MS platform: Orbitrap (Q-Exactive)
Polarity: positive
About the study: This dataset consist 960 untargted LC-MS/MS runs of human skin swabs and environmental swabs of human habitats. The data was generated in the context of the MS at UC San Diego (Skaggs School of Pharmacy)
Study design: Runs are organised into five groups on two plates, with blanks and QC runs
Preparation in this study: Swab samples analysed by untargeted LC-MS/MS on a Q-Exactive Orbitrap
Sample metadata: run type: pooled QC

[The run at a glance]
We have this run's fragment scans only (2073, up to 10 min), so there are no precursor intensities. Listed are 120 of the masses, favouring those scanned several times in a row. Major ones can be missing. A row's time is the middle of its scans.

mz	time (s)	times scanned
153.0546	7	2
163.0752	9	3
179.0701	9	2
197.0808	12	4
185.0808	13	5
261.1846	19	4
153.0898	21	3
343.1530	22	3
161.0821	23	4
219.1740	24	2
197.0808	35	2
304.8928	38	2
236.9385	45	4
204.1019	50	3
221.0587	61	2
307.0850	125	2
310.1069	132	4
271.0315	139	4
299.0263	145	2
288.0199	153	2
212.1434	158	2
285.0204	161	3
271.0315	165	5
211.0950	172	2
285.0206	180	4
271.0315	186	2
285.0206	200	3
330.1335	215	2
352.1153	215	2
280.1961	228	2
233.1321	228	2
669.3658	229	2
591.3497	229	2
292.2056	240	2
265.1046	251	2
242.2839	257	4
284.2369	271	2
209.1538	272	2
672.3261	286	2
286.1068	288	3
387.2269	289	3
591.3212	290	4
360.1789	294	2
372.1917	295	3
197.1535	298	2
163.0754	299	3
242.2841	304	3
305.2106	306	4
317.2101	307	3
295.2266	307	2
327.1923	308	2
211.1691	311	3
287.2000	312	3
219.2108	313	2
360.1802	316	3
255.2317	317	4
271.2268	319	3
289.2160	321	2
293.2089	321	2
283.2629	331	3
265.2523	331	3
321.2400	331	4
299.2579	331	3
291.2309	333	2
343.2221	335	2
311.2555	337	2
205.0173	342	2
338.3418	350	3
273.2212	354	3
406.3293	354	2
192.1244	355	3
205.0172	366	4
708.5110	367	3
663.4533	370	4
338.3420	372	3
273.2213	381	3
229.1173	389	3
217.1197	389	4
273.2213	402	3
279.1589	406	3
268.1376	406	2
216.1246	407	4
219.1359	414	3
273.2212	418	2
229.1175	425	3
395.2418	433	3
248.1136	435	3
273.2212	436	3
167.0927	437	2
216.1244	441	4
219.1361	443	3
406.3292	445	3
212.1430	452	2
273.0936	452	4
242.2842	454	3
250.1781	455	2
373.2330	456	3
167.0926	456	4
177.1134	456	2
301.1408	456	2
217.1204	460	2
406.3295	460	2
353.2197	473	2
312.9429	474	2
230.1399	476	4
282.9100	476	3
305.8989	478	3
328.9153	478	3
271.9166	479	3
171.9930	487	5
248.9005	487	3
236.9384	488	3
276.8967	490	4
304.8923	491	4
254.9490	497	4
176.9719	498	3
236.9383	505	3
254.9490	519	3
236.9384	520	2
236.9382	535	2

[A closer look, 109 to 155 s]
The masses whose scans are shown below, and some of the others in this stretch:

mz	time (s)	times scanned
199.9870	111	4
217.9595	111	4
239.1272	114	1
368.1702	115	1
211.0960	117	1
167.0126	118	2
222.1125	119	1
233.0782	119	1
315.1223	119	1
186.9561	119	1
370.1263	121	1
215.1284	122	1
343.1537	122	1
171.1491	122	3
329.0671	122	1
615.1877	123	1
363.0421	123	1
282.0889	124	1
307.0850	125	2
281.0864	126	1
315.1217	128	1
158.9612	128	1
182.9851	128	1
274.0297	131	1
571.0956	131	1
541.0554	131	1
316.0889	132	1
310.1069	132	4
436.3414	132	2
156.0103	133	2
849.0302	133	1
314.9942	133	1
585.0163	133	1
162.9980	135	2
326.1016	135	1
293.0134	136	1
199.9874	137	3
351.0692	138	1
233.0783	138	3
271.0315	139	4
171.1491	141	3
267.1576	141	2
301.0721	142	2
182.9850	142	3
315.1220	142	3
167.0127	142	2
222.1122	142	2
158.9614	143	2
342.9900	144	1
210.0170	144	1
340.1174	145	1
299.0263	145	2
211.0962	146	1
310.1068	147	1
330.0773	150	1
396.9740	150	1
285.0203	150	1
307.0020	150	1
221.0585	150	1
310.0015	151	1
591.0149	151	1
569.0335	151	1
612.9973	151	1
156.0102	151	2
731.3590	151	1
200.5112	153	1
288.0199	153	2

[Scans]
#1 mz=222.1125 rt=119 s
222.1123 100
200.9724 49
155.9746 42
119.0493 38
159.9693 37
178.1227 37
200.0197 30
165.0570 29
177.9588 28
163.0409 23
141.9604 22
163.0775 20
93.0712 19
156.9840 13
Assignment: Ion formula C12H16NO3+; adduct and structure open. Some main peaks are unassigned, so the spectrum may be mixed.

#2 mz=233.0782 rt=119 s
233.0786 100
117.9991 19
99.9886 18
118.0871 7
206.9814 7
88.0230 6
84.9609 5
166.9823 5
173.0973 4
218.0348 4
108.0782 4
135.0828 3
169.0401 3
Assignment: Ion formula C11H14NaO4+; adduct and structure open. This ion alone may not settle the call.

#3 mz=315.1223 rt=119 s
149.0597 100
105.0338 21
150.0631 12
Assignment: [M+H]+ of C18H18O5; probably Diethylene glycol dibenzoate, O=C(OCCOCCOC(=O)c1ccccc1)c1ccccc1 or a near isomer.
Assigned peaks: m/z 105.0338 C7H5O+; m/z 149.0597 C9H9O2+
Chance of each structure for C18H18O5 [M+H]+: Diethylene glycol dibenzoate, O=C(OCCOCCOC(=O)c1ccccc1)c1ccccc1 (0.42); not listed (0.58)

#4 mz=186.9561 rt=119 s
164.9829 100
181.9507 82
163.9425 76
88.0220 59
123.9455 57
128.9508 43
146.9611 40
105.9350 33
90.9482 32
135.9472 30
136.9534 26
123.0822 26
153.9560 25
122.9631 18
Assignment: Likely inorganic or metal-containing ion.

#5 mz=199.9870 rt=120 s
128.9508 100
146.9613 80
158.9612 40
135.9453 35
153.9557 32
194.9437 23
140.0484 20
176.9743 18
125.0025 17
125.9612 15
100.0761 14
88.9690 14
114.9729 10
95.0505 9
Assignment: Likely inorganic or metal-containing ion.

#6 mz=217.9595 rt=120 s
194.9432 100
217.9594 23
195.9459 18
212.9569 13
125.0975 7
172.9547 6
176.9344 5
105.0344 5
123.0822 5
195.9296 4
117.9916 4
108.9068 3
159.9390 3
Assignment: Likely inorganic or metal-containing ion.

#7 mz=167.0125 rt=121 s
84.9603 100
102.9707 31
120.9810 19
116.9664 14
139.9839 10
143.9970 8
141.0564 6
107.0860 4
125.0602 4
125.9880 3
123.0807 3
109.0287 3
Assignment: Likely inorganic or metal-containing ion.

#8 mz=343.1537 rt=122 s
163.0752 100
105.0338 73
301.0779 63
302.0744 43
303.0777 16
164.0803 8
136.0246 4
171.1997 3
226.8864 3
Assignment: [M+H]+ of C20H22O5; best candidate, uncertain: Di(propylene glycol) dibenzoate, CC(COCC(C)OC(=O)c1ccccc1)OC(=O)c1ccccc1.
Assigned peaks: m/z 105.0338 C7H5O+; m/z 163.0752 C10H11O2+
Chance of each structure for C20H22O5 [M+H]+: Di(propylene glycol) dibenzoate, CC(COCC(C)OC(=O)c1ccccc1)OC(=O)c1ccccc1 (0.56); 2-(2-benzoyloxypropoxy)propyl benzoate, CC(COC(=O)c1ccccc1)OCC(C)OC(=O)c1ccccc1 (0.25); 3-(3-benzoyloxypropoxy)propyl benzoate, O=C(OCCCOCCCOC(=O)c1ccccc1)c1ccccc1 (0.08); 3-(2-benzoyloxypropoxy)propyl benzoate, CC(COCCCOC(=O)c1ccccc1)OC(=O)c1ccccc1 (0.06); not listed (0.05)

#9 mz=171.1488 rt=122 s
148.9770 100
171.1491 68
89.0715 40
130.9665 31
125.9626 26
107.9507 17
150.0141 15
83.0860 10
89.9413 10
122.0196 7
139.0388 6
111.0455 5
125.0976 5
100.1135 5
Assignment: Ion formula C9H19N2O+; adduct and structure open. This scan alone may not settle the call. Some main peaks are unassigned, so the spectrum may be mixed.

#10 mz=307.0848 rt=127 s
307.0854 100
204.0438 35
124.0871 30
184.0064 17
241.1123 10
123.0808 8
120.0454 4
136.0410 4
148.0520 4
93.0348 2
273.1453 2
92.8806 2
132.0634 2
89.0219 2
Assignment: [M+H]+ of C13H14N4O3S, probably Cc1cc(C)nc(NS(=O)(=O)c2ccc(NC=O)cc2)n1. Likely class: Benzene and substituted derivatives.
Assigned peaks: m/z 120.0454 C7H6NO+; m/z 123.0808 C8H11O+; m/z 124.0871 C6H10N3+; m/z 148.0520 C9H8O2+•; m/z 184.0064 C7H6NO3S+; m/z 204.0438 C6H10N3O3S+; m/z 307.0854 C13H15N4O3S+ (precursor)
Chance of each structure for C13H14N4O3S [M+H]+: Cc1cc(C)nc(NS(=O)(=O)c2ccc(NC=O)cc2)n1 (0.72); not listed (0.28)

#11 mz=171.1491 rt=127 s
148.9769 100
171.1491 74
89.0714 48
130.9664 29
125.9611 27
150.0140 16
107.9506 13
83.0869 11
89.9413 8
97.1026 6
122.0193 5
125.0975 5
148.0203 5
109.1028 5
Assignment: Best ion formula, uncertain: C9H19N2O+. Some main peaks are unassigned, so the spectrum may be mixed.

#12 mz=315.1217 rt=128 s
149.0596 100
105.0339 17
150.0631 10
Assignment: [M+H]+ of C18H18O5; probably Diethylene glycol dibenzoate, O=C(OCCOCCOC(=O)c1ccccc1)c1ccccc1 or a near isomer.
Assigned peaks: m/z 105.0339 C7H5O+; m/z 149.0596 C9H9O2+
Chance of each structure for C18H18O5 [M+H]+: Diethylene glycol dibenzoate, O=C(OCCOCCOC(=O)c1ccccc1)c1ccccc1 (0.42); not listed (0.58)

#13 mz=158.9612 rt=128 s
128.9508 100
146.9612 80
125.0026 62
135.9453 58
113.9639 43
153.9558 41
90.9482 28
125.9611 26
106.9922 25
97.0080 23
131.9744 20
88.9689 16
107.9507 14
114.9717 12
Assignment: Likely inorganic or metal-containing ion.

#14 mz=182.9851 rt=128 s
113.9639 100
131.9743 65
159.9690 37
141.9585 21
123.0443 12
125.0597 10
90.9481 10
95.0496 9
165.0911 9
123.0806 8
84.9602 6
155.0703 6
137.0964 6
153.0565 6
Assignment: Probably not a sample metabolite as such: iron adduct ion, FeC5H7N2O2+. This scan alone may not settle the call.

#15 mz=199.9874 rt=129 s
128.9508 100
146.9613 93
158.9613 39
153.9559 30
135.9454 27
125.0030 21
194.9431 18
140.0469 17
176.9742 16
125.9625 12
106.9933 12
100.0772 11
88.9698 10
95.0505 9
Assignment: Likely inorganic or metal-containing ion.

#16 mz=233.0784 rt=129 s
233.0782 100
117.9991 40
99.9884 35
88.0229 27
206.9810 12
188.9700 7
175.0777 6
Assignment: Ion formula C11H14NaO4+; adduct and structure open. This ion alone may not settle the call. Some main peaks are unassigned, so the spectrum may be mixed.

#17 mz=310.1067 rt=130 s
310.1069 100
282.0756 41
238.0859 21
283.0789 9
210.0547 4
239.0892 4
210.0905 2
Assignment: Best ion formula, uncertain: C18H16NO4+.
Assigned peaks: m/z 210.0547 C13H8NO2+; m/z 238.0859 C15H12NO2+ (loss of C3H4O2); m/z 282.0756 C16H12NO4+ (loss of C2H4); m/z 310.1069 C18H16NO4+ (precursor)

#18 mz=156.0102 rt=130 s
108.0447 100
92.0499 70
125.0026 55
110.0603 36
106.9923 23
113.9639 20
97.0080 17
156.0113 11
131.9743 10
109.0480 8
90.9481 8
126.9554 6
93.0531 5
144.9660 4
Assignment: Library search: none. No formula scored well. Neutral losses: C3H6 to 113.9639. By mass alone: 108.0447 C6H6NO+, 92.0499 C6H6N+.

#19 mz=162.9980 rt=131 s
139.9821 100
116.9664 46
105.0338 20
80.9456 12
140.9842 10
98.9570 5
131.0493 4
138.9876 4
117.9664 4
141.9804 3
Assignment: Likely inorganic or metal-containing ion.

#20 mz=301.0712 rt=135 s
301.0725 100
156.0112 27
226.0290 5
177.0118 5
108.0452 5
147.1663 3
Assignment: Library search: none. No formula scored well. By mass alone: 108.0452 C6H6NO+.

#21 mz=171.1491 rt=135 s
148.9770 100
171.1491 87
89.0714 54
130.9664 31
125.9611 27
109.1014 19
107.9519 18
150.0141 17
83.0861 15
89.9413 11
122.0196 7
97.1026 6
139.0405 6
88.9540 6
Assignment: Best ion formula, uncertain: C9H19N2O+. Some main peaks are unassigned, so the spectrum may be mixed.

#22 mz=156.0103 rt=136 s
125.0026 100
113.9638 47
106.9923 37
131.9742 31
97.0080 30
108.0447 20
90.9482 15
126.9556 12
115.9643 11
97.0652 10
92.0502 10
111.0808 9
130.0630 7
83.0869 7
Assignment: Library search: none. No formula scored well. Neutral losses: C3H6 to 113.9638. By mass alone: 108.0447 C6H6NO+, 92.0502 C6H6N+.

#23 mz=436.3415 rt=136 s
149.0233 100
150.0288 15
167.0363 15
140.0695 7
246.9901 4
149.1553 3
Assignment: C26H46NO4+; most likely C26H42O4 as [M+NH4]+. No structure assigned. Likely class: Benzene and substituted derivatives.
Assigned peaks: m/z 149.0233 C8H5O3+
Chance of each structure for C26H42O4 [M+NH4]+: Dinonyl phthalate, CCCCCCCCCOC(=O)c1ccccc1C(=O)OCCCCCCCCC (0.10); dinonan-2-yl benzene-1,3-dicarboxylate, CCCCCCCC(C)OC(=O)c1cccc(C(=O)OC(C)CCCCCCC)c1 (0.03); Di(2,6-dimethyl-4-heptyl) phthalate, CC(C)CC(CC(C)C)OC(=O)c1ccccc1C(=O)OC(CC(C)C)CC(C)C (0.03); not listed (0.84)

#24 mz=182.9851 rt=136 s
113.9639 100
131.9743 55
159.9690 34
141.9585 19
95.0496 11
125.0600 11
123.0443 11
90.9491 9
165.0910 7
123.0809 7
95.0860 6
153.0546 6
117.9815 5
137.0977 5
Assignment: Probably not a sample metabolite as such: iron adduct ion, FeC5H7N2O2+. This scan alone may not settle the call.

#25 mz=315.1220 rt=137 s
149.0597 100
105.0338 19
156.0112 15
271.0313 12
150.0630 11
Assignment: [M+H]+ of C18H18O5; probably Diethylene glycol dibenzoate, O=C(OCCOCCOC(=O)c1ccccc1)c1ccccc1 or a near isomer.
Assigned peaks: m/z 105.0338 C7H5O+; m/z 149.0597 C9H9O2+
Chance of each structure for C18H18O5 [M+H]+: Diethylene glycol dibenzoate, O=C(OCCOCCOC(=O)c1ccccc1)c1ccccc1 (0.42); not listed (0.58)

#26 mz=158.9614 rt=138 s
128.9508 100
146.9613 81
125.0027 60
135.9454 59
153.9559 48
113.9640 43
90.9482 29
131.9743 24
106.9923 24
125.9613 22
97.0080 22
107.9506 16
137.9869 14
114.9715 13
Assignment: Likely salt cluster ion.

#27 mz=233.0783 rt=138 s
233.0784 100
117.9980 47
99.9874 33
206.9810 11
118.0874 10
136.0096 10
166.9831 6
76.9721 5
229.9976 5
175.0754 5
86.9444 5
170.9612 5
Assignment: Ion formula C11H14NaO4+; adduct and structure open. This ion alone may not settle the call.

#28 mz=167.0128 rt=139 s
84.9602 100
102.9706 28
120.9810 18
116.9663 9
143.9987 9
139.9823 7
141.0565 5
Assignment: Likely inorganic or metal-containing ion.

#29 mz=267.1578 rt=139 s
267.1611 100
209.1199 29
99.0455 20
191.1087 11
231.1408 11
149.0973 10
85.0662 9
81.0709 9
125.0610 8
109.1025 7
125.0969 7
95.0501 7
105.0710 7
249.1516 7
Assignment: Ion formula C15H23O4+; adduct and structure open. This scan alone may not settle the call.

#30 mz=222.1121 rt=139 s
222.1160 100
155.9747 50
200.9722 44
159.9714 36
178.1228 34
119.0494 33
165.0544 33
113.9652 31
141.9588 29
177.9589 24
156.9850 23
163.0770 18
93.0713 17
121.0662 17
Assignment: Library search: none. No formula scored well. Neutral losses: CO2 to 178.1228.

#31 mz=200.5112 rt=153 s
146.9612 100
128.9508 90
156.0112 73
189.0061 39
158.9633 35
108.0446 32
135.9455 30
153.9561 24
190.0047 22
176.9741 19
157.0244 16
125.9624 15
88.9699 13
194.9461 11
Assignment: Likely inorganic or metal-containing ion.

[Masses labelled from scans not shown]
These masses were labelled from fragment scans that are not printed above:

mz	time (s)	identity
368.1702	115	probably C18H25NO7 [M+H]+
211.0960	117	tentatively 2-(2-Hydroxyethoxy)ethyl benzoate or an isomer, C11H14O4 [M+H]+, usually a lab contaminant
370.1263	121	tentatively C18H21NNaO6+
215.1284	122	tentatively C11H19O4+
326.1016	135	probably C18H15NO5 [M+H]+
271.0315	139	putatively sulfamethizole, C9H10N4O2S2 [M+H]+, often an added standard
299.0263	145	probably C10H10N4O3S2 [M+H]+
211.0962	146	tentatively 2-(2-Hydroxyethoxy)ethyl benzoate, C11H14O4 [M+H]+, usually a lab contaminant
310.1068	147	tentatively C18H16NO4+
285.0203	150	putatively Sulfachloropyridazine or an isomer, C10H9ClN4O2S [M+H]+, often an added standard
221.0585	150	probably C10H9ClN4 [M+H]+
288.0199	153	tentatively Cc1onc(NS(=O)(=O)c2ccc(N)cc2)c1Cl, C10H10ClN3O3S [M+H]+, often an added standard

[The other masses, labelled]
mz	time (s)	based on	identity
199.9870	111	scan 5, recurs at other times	probably an inorganic or metal-containing ion (perhaps background, or a peak's tail)
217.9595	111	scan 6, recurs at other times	probably an inorganic or metal-containing ion (perhaps background, or a peak's tail)
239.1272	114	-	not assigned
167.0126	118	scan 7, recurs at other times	probably an inorganic or metal-containing ion (perhaps background, or a peak's tail)
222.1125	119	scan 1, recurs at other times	probably C12H16NO3+ (the spectrum may be mixed) (perhaps background, or a peak's tail)
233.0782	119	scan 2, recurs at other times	probably C11H14NaO4+ (perhaps background, or a peak's tail)
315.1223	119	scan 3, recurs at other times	likely Diethylene glycol dibenzoate or an isomer, C18H18O5 [M+H]+, usually a lab contaminant (perhaps background, or a peak's tail)
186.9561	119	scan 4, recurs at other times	probably an inorganic or metal-containing ion (perhaps background, or a peak's tail)
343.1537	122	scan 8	tentatively Di(propylene glycol) dibenzoate, C20H22O5 [M+H]+, usually a lab contaminant
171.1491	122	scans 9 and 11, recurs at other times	probably C9H19N2O+ (the spectrum may be mixed) (perhaps background, or a peak's tail)
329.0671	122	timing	probably [M+Na]+ of the molecule that gives 307.0850 (likely Cc1cc(C)nc(NS(=O)(=O)c2ccc(NC=O)cc2)n1)
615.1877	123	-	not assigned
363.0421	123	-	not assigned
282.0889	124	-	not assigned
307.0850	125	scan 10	likely Cc1cc(C)nc(NS(=O)(=O)c2ccc(NC=O)cc2)n1, C13H14N4O3S [M+H]+
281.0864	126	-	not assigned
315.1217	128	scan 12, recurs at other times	likely Diethylene glycol dibenzoate or an isomer, C18H18O5 [M+H]+, usually a lab contaminant (perhaps background, or a peak's tail)
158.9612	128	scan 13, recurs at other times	probably an inorganic or metal-containing ion (perhaps background, or a peak's tail)
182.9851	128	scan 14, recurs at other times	probably an iron adduct ion (perhaps background, or a peak's tail)
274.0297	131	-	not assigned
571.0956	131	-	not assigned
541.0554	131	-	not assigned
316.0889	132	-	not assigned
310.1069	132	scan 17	tentatively C18H16NO4+
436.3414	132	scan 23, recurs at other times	probably C26H42O4 [M+NH4]+ (perhaps background, or a peak's tail)
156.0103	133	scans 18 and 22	not assigned
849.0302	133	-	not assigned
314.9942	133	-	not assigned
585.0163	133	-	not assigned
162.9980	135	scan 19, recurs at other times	probably an inorganic or metal-containing ion (perhaps background, or a peak's tail)
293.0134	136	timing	probably [M+Na]+ of the molecule that gives 271.0315 (putatively sulfamethizole), often an added standard
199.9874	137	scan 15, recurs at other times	probably an inorganic or metal-containing ion (perhaps background, or a peak's tail)
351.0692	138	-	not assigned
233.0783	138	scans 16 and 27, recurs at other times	probably C11H14NaO4+ (the spectrum may be mixed) (perhaps background, or a peak's tail)
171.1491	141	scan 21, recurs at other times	tentatively C9H19N2O+ (the spectrum may be mixed) (perhaps background, or a peak's tail)
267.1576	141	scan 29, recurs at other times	probably C15H23O4+ (perhaps background, or a peak's tail)
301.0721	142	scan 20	not assigned
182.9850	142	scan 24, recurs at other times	probably an iron adduct ion (perhaps background, or a peak's tail)
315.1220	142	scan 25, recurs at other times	likely Diethylene glycol dibenzoate or an isomer, C18H18O5 [M+H]+, usually a lab contaminant (perhaps background, or a peak's tail)
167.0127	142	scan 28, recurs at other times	probably an inorganic or metal-containing ion (perhaps background, or a peak's tail)
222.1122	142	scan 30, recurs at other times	not assigned (perhaps background, or a peak's tail)
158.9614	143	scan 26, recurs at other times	probably a salt cluster ion (perhaps background, or a peak's tail)
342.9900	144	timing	probably [M+2Na-H]+ of the molecule that gives 299.0263 (C10H10N4O3S2)
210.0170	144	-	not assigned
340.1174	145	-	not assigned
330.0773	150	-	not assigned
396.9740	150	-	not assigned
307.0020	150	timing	probably [M+Na]+ of the molecule that gives 285.0203 (putatively Sulfachloropyridazine or an isomer), often an added standard
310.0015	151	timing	probably [M+Na]+ of the molecule that gives 288.0199 (tentatively Cc1onc(NS(=O)(=O)c2ccc(N)cc2)c1Cl), often an added standard
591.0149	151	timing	probably [2M+Na]+ of the molecule that gives 285.0203 (putatively Sulfachloropyridazine or an isomer), often an added standard
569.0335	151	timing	probably [2M+H]+ of the molecule that gives 285.0203 (putatively Sulfachloropyridazine or an isomer), often an added standard
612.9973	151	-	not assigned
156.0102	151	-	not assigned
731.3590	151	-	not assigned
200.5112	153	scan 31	probably an inorganic or metal-containing ion

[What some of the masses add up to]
- At 125 s, 2 masses probably come from one molecule, likely Cc1cc(C)nc(NS(=O)(=O)c2ccc(NC=O)cc2)n1 (C13H14N4O3S): 307.0850 [M+H]+ and 329.0671 [M+Na]+.
- At 139 s, 2 masses probably come from one molecule, putatively sulfamethizole (C9H10N4O2S2), often an added standard: 271.0315 [M+H]+ and 293.0134 [M+Na]+.
- At 145 s, 2 masses probably come from one molecule, C10H10N4O3S2: 299.0263 [M+H]+ and 342.9900 [M+2Na-H]+.
- At 150 s, 4 masses probably come from one molecule, putatively Sulfachloropyridazine or an isomer (C10H9ClN4O2S), often an added standard: 285.0203 [M+H]+, 307.0020 [M+Na]+, 569.0335 [2M+H]+ and 591.0149 [2M+Na]+.
- At 153 s, 2 masses probably come from one molecule, tentatively Cc1onc(NS(=O)(=O)c2ccc(N)cc2)c1Cl (C10H10ClN3O3S), often an added standard: 288.0199 [M+H]+ and 310.0015 [M+Na]+.